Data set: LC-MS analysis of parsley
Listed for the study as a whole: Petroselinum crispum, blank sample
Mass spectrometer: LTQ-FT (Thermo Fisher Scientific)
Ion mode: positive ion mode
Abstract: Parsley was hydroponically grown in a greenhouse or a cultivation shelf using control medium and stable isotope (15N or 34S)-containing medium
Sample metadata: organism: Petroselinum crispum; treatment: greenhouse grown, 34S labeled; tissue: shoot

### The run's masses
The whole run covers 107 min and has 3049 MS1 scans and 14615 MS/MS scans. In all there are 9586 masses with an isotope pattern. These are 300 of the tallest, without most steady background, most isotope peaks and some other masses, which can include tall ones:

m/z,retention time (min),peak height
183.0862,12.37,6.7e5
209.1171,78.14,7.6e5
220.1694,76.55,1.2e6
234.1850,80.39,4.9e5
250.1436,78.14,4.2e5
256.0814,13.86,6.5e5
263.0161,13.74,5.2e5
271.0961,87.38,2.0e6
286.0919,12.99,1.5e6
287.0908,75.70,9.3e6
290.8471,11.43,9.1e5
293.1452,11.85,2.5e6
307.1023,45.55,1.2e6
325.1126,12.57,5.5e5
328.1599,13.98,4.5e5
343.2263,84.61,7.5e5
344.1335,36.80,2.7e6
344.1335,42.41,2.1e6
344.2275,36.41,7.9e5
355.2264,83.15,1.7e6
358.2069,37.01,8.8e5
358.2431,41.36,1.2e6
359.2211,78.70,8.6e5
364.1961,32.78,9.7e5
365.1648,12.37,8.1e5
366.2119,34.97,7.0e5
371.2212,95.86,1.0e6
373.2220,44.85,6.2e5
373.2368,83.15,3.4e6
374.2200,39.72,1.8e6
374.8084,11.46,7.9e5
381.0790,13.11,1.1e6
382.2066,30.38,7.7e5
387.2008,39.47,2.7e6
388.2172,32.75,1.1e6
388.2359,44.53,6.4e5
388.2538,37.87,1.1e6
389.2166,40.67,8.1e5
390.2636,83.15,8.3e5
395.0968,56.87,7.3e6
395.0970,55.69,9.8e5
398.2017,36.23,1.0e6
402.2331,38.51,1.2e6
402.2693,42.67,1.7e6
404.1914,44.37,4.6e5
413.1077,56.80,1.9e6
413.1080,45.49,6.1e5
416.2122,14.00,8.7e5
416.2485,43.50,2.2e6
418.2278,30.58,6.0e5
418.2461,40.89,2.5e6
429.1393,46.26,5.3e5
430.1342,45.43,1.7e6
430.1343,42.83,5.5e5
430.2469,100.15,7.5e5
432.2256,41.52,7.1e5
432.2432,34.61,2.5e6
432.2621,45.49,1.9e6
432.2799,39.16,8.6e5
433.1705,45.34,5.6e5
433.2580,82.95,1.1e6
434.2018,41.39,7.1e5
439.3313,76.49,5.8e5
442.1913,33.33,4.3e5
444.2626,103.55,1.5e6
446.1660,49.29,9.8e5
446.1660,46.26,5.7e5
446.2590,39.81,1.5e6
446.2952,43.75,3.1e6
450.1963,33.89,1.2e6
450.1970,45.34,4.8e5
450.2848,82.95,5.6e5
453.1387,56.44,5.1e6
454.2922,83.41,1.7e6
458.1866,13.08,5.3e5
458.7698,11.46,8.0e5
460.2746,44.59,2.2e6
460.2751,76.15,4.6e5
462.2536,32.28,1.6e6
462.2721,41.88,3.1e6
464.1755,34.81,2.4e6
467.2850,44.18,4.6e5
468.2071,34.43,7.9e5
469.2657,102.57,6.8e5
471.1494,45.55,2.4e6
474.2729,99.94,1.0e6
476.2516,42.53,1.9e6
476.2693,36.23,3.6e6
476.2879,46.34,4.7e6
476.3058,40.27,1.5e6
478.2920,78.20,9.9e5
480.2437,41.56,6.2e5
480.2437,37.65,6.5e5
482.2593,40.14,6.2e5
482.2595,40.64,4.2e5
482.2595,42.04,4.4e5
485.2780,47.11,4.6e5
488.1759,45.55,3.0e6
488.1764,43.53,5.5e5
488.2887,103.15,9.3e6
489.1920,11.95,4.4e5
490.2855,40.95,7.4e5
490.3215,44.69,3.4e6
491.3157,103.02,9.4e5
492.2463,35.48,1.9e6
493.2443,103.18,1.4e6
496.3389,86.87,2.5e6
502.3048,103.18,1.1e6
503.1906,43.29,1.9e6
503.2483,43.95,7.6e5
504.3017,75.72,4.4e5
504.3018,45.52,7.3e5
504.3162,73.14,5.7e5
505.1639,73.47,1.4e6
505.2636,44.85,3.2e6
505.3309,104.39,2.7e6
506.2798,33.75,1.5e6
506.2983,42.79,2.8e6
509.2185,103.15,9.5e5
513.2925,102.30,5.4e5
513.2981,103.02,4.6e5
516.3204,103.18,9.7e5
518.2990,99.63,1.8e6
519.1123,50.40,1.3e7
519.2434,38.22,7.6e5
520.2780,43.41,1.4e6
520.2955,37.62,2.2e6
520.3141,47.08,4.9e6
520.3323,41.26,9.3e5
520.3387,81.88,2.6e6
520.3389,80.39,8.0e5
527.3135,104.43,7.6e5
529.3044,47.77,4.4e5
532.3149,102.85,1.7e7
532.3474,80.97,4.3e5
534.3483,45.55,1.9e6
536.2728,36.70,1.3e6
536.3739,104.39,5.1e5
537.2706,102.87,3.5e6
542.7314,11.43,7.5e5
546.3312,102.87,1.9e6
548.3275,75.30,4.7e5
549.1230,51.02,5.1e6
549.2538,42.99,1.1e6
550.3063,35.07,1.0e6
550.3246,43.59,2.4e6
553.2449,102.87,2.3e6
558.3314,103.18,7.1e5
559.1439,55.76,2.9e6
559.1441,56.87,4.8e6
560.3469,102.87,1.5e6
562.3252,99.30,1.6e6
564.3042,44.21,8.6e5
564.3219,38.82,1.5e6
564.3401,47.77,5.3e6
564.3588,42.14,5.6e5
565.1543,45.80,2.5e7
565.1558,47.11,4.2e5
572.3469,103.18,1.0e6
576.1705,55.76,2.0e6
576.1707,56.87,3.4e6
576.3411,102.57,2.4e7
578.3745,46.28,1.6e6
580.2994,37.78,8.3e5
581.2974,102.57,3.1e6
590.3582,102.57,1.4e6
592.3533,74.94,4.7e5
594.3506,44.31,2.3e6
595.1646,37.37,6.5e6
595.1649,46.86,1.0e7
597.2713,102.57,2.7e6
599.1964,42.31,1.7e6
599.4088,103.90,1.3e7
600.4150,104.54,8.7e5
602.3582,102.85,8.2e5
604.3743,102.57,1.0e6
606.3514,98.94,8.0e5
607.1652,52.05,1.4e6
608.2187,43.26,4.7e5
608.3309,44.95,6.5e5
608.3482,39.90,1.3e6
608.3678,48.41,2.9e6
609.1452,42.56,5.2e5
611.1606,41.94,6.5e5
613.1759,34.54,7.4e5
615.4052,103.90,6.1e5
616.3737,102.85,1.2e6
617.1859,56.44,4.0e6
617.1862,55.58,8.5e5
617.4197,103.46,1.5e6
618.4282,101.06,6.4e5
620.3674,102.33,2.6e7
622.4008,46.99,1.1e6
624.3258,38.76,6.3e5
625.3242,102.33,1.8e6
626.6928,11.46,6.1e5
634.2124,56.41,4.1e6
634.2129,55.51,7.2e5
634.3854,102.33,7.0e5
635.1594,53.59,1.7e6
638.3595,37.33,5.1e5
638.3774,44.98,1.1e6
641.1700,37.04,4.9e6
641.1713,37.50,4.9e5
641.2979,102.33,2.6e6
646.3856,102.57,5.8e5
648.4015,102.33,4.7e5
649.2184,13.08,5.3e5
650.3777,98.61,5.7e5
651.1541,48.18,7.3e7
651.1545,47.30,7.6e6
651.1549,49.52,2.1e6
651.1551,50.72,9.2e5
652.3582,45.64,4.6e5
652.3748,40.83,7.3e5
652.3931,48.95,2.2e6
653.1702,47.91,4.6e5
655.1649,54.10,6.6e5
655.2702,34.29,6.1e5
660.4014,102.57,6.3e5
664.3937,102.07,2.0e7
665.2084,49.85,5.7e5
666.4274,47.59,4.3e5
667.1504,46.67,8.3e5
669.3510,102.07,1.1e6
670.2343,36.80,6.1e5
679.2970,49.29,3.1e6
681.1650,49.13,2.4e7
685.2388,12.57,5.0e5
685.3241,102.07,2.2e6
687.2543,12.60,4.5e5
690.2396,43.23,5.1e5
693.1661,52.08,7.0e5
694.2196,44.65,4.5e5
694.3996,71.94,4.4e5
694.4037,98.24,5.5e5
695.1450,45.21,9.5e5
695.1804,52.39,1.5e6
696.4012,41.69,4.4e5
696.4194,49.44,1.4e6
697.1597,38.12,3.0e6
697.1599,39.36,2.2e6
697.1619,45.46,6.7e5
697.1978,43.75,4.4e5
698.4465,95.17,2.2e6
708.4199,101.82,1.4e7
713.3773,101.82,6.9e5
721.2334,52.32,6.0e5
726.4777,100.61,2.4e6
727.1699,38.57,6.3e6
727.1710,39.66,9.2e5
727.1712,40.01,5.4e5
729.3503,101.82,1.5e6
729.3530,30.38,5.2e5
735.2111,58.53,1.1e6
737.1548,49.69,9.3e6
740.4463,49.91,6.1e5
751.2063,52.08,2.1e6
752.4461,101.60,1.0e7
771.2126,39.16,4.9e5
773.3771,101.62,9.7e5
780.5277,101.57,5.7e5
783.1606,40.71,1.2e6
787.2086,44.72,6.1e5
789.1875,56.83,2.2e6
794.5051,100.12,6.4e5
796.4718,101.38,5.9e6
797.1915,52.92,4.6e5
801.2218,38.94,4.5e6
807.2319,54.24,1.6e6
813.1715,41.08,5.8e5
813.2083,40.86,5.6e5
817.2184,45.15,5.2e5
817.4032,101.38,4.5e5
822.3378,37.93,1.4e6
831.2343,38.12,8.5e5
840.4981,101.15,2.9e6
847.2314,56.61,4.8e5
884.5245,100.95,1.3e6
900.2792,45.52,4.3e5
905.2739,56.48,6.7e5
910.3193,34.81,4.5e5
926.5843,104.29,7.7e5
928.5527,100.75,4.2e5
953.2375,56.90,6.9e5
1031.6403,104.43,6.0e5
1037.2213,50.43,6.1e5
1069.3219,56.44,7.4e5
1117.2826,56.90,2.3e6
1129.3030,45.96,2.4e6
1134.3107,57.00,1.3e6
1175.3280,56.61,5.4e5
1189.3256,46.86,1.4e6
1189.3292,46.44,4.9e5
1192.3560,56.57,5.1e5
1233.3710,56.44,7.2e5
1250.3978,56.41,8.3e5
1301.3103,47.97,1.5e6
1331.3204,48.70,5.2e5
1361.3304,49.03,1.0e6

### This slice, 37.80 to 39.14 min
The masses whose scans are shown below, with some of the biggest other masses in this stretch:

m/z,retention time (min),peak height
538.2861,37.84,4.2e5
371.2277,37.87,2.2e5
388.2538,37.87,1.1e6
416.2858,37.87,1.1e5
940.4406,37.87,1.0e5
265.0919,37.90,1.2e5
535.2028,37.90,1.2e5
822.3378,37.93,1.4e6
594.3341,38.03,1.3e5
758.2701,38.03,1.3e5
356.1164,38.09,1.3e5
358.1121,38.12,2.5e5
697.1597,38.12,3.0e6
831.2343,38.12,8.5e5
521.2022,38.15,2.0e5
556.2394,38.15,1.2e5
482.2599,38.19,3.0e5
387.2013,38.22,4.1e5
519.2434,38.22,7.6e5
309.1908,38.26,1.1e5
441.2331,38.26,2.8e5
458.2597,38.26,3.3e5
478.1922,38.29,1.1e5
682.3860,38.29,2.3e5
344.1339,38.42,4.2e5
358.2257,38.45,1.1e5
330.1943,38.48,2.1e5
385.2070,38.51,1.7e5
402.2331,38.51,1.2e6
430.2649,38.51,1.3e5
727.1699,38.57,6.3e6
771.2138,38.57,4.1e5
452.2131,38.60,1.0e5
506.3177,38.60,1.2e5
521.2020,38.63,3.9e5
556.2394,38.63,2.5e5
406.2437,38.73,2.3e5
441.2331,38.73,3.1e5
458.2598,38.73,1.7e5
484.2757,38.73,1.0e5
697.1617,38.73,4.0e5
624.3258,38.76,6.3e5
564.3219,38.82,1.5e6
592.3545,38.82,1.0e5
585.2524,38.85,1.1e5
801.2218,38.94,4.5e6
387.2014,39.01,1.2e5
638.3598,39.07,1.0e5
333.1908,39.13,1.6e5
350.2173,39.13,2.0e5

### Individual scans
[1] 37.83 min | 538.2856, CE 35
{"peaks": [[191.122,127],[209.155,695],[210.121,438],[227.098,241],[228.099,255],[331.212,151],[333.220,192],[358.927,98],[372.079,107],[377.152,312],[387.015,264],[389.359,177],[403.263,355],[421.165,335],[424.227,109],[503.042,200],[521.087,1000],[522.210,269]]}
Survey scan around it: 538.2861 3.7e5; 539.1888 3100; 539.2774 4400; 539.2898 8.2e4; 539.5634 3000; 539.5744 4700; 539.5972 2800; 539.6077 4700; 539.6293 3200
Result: Best ion formula, uncertain: C24H44NO12+. Some main peaks are unassigned, so the spectrum may be mixed.

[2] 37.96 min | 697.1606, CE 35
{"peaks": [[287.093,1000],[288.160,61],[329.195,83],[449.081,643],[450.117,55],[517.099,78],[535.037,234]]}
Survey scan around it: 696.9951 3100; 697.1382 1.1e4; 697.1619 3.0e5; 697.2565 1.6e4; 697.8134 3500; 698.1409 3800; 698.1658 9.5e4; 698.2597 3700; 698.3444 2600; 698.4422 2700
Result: C30H33O19+; most likely C30H32O19 as [M+H]+. No structure assigned. A better scan would help confirm this. Confidence 0.72.
Peak formulas, by exact mass: 287.093: C16H15O5+ | 517.099: C24H21O13+ | 535.037: C22H15O16+
Chance of each structure for C30H32O19 [M+H]+: Kaempferol 3-(6''-malonylglucoside)-7-glucoside, O=C(O)CC(=O)OCC1OC(Oc2c(-c3ccc(O)cc3)oc3cc(OC4OC(CO)C(O)C(O)C4O)cc(O)c3c2=O)C(O)C(O)C1O, p=13% | none of these, p=87%

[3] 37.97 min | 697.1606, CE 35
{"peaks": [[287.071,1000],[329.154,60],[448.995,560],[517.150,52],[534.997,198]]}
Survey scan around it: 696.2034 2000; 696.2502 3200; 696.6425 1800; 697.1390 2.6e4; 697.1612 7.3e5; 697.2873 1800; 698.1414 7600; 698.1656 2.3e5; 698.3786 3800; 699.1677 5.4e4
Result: C30H33O19+; most likely C30H32O19 as [M+H]+. No structure assigned. A better scan would help confirm this. Confidence 0.72.
Peak formulas, by exact mass: 287.071: C19H11O3+ | 329.154: C23H21O2+ | 517.150: C29H25O9+
Chance of each structure for C30H32O19 [M+H]+: Kaempferol 3-(6''-malonylglucoside)-7-glucoside, O=C(O)CC(=O)OCC1OC(Oc2c(-c3ccc(O)cc3)oc3cc(OC4OC(CO)C(O)C(O)C4O)cc(O)c3c2=O)C(O)C(O)C1O, p=13% | none of these, p=87%

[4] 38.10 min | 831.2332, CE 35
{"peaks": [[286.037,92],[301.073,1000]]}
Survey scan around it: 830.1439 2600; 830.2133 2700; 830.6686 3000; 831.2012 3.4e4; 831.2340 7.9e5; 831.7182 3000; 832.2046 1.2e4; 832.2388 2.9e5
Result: Best ion formula, uncertain: C39H43O20+. A better scan would help confirm this.

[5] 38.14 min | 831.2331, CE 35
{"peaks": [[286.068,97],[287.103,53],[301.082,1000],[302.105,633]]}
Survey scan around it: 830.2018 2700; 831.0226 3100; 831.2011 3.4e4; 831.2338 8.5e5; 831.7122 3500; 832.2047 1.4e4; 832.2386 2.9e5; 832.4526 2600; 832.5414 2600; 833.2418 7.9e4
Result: Best ion formula, uncertain: C39H43O20+. A better scan would help confirm this. Some main peaks are unassigned, so the spectrum may be mixed.

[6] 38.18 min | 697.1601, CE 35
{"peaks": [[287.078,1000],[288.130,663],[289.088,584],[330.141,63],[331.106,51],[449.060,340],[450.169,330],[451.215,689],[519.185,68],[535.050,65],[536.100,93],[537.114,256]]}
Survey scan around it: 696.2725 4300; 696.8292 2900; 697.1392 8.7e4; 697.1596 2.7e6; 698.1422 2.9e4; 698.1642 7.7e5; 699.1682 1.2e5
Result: Ion formula C30H33O19+; adduct and structure open. A better scan would help confirm this.

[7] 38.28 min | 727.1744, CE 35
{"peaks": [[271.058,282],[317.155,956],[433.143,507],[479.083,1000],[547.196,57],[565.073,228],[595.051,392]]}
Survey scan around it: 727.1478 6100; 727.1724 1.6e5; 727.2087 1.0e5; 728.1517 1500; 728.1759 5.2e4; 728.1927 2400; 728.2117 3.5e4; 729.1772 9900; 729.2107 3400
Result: Formula candidates: C41H31N2O9S+, score 0.27.

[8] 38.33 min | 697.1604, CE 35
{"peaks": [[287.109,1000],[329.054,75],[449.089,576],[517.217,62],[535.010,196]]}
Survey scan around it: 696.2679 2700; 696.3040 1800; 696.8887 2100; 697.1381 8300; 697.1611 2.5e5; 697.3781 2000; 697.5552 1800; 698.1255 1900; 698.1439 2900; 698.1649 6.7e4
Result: Ion formula C30H33O19+; adduct and structure open. A better scan would help confirm this.

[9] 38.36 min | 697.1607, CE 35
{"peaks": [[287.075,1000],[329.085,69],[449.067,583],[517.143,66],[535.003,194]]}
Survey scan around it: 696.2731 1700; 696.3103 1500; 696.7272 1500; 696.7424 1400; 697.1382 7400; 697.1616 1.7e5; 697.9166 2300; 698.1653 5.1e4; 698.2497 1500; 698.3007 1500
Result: Ion formula C30H33O19+; adduct and structure open. A better scan would help confirm this.

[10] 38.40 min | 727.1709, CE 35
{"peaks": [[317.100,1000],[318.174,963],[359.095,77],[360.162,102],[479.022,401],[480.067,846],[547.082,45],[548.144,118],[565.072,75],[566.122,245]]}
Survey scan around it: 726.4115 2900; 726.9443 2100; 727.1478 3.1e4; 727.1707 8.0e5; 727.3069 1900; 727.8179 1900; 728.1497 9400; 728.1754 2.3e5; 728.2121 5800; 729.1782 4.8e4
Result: Formula candidates: C25H36N4O19P+, score 0.09.

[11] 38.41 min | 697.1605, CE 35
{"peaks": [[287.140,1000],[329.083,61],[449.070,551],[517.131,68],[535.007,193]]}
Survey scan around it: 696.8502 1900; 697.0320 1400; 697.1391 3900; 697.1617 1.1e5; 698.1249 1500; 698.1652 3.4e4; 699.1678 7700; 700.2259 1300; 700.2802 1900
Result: Ion formula C30H33O19+; adduct and structure open. A better scan would help confirm this. Some main peaks are unassigned, so the spectrum may be mixed.

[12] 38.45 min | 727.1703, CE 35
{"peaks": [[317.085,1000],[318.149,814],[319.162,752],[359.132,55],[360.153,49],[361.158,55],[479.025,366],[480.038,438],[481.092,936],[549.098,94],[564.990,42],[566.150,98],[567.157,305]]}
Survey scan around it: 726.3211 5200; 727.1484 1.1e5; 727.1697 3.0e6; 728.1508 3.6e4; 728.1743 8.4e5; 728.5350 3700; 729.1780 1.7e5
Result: Formula candidates: C25H36N4O19P+, score 0.19.

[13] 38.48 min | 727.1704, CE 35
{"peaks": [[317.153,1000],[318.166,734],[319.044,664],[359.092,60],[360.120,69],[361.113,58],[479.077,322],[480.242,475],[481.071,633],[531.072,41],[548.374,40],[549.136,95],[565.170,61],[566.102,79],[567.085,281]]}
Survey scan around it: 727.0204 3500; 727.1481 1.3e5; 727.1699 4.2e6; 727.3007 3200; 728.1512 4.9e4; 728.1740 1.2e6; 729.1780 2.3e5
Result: Formula candidates: C25H36N4O19P+, score 0.29.

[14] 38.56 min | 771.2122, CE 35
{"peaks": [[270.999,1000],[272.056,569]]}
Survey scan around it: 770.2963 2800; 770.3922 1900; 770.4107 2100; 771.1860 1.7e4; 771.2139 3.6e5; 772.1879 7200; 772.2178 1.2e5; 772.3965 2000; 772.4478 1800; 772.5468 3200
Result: Best ion formula, uncertain: C37H39O18+. A better scan would help confirm this. Some main peaks are unassigned, so the spectrum may be mixed.

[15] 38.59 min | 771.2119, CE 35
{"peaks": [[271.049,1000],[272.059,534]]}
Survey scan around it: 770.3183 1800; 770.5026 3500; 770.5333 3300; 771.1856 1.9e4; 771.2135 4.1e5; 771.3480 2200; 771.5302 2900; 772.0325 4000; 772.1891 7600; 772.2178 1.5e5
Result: Best ion formula, uncertain: C37H39O18+. A better scan would help confirm this. Some main peaks are unassigned, so the spectrum may be mixed.

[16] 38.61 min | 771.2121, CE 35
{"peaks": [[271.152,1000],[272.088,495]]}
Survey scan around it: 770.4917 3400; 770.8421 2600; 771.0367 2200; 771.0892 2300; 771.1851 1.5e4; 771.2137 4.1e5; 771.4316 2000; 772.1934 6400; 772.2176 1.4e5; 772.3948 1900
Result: Best ion formula, uncertain: C37H39O18+. A better scan would help confirm this.

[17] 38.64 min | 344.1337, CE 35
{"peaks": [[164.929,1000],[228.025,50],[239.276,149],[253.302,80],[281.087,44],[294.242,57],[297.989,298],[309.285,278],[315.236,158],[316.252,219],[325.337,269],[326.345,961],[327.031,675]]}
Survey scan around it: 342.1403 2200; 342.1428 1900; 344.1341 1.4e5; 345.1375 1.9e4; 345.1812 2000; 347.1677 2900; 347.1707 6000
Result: Ion formula C15H22NO8+; adduct and structure open. A better scan would help confirm this. Some main peaks are unassigned, so the spectrum may be mixed.

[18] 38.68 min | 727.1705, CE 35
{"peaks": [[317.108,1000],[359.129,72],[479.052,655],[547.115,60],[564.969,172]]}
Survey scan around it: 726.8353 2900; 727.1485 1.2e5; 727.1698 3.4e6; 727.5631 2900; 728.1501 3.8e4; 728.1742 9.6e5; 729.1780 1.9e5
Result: C31H35O20+; most likely C31H34O20 as [M+H]+. No structure assigned. A better scan would help confirm this. Confidence 0.91.
Peak formulas, by exact mass: 317.108: C10H21O11+ | 359.129: C23H19O4+ | 479.052: C13H19O19+ | 547.115: C18H27O19+
Chance of each structure: COc1cc(-c2oc3cc(OC4OC(CO)C(O)C(O)C4O)cc(O)c3c(=O)c2OC2OC(COC(=O)CC(=O)O)C(O)C(O)C2O)ccc1O as [M+H]+ (in silico), p=8% | COc1cc(-c2[o+]c3cc(O)cc(OC4OC(COC(=O)CC(=O)O)C(O)C(O)C4O)c3cc2OC2OC(CO)C(O)C(O)C2O)cc(O)c1O as [M]+, p=4% | none of these, p=88%

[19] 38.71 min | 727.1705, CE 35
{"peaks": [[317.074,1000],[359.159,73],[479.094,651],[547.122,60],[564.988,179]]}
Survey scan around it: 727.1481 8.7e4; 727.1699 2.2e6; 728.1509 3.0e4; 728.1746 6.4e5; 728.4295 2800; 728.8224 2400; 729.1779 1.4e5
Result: Ion formula C31H35O20+; adduct and structure open. A better scan would help confirm this.

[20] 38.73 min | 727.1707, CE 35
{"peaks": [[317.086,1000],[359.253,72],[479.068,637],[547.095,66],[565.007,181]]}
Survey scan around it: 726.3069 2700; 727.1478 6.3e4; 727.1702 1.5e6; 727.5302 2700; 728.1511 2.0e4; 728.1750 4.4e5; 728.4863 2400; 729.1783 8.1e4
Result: C31H35O20+; most likely C31H34O20 as [M+H]+. No structure assigned. A better scan would help confirm this. Confidence 0.91.
Peak formulas, by exact mass: 317.086: C13H17O9+ | 479.068: C17H19O16+ | 547.095: C21H23O17+
Chance of each structure: COc1cc(-c2oc3cc(OC4OC(CO)C(O)C(O)C4O)cc(O)c3c(=O)c2OC2OC(COC(=O)CC(=O)O)C(O)C(O)C2O)ccc1O as [M+H]+ (in silico), p=8% | COc1cc(-c2[o+]c3cc(O)cc(OC4OC(COC(=O)CC(=O)O)C(O)C(O)C4O)c3cc2OC2OC(CO)C(O)C(O)C2O)cc(O)c1O as [M]+, p=4% | none of these, p=88%

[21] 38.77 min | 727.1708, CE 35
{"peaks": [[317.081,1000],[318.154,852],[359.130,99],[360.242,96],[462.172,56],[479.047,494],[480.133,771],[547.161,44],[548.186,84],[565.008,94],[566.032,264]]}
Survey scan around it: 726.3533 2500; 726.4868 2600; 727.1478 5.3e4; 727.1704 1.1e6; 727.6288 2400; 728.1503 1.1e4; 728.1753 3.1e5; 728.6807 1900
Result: Best ion formula, uncertain: C31H35O20+. A better scan would help confirm this.

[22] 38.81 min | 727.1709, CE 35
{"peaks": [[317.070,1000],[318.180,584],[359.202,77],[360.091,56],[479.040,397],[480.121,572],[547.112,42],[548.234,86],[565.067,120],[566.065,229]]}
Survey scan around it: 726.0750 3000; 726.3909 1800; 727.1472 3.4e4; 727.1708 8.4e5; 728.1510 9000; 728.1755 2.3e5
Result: Best ion formula, uncertain: C31H35O20+. A better scan would help confirm this. Confidence 0.81.
Peak formulas, by exact mass: 317.070: C9H17O12+ | 359.202: C25H27O2+ | 480.121: C29H20O7+• | 547.112: C18H27O19+ | 565.067: C20H21O19+

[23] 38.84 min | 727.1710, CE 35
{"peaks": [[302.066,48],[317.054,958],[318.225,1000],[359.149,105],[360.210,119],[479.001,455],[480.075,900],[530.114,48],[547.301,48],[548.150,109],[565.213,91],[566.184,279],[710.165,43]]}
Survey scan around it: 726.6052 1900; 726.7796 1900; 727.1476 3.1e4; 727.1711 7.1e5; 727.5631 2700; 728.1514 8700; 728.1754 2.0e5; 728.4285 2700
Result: Best ion formula, uncertain: C31H35O20+. A better scan would help confirm this. Some main peaks are unassigned, so the spectrum may be mixed.

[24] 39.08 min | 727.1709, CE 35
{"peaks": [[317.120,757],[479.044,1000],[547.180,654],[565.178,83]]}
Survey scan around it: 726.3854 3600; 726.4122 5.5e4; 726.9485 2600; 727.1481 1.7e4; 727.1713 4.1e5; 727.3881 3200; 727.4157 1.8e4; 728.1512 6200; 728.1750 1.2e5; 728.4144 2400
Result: C31H35O20+; most likely C31H34O20 as [M+H]+. No structure assigned. Confidence 0.91. Class: Flavonoids. A better scan would help confirm this.
Peak formulas, by exact mass: 479.044: C20H15O14+ | 547.180: C27H31O12+
Chance of each structure: COc1cc(-c2oc3cc(OC4OC(CO)C(O)C(O)C4O)cc(O)c3c(=O)c2OC2OC(COC(=O)CC(=O)O)C(O)C(O)C2O)ccc1O as [M+H]+ (in silico), p=8% | COc1cc(-c2[o+]c3cc(O)cc(OC4OC(COC(=O)CC(=O)O)C(O)C(O)C4O)c3cc2OC2OC(CO)C(O)C(O)C2O)cc(O)c1O as [M]+, p=4% | none of these, p=88%

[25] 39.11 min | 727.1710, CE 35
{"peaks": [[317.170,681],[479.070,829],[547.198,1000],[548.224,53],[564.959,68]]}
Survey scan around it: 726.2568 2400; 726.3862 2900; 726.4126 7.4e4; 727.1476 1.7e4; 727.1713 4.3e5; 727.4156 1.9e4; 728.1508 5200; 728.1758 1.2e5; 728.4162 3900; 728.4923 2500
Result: Ion formula C31H35O20+; adduct and structure open. A better scan would help confirm this. Some main peaks are unassigned, so the spectrum may be mixed.

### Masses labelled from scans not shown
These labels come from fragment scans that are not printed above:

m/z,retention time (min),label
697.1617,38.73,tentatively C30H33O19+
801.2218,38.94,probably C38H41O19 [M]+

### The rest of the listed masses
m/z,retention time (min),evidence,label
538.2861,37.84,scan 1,tentatively C24H44NO12+ (the spectrum may be mixed)
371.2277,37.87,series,"likely an ethoxylated polymer, in a series with steps of C2H4O"
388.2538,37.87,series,"likely an ethoxylated polymer, in a series with steps of C2H4O"
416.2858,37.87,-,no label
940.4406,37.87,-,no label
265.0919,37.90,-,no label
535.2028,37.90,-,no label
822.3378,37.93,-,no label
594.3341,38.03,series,"likely an ethoxylated polymer, in a series with steps of C2H4O"
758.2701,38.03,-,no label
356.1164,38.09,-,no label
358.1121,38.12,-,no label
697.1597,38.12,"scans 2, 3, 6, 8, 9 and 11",probably C30H32O19 [M+H]+
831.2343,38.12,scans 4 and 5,tentatively C39H43O20+
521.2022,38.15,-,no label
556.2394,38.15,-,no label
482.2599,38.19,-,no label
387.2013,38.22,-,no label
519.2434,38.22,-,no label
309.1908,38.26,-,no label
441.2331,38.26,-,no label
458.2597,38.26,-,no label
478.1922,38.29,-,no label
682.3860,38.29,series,"likely an ethoxylated polymer, in a series with steps of C2H4O"
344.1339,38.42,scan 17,probably C15H22NO8+ (the spectrum may be mixed)
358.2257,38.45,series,"likely an ethoxylated polymer, in a series with steps of C2H4O"
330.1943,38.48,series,"likely an ethoxylated polymer, in a series with steps of C2H4O"
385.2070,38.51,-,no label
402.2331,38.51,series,"likely an ethoxylated polymer, in a series with steps of C2H4O"
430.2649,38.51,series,"likely an ethoxylated polymer, in a series with steps of C2H4O"
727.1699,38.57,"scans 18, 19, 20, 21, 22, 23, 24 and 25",probably C31H34O20 [M+H]+
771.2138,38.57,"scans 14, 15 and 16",tentatively C37H39O18+ (the spectrum may be mixed)
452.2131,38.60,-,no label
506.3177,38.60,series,"likely an ethoxylated polymer, in a series with steps of C2H4O"
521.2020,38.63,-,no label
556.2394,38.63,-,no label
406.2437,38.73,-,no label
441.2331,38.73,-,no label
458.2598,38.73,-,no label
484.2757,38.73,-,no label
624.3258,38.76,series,"likely an ethoxylated polymer, in a series with steps of C2H4O"
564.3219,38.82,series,"likely an ethoxylated polymer, in a series with steps of C2H4O"
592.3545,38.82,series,"likely an ethoxylated polymer, in a series with steps of C2H4O"
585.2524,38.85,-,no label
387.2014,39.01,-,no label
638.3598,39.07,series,"likely an ethoxylated polymer, in a series with steps of C2H4O"
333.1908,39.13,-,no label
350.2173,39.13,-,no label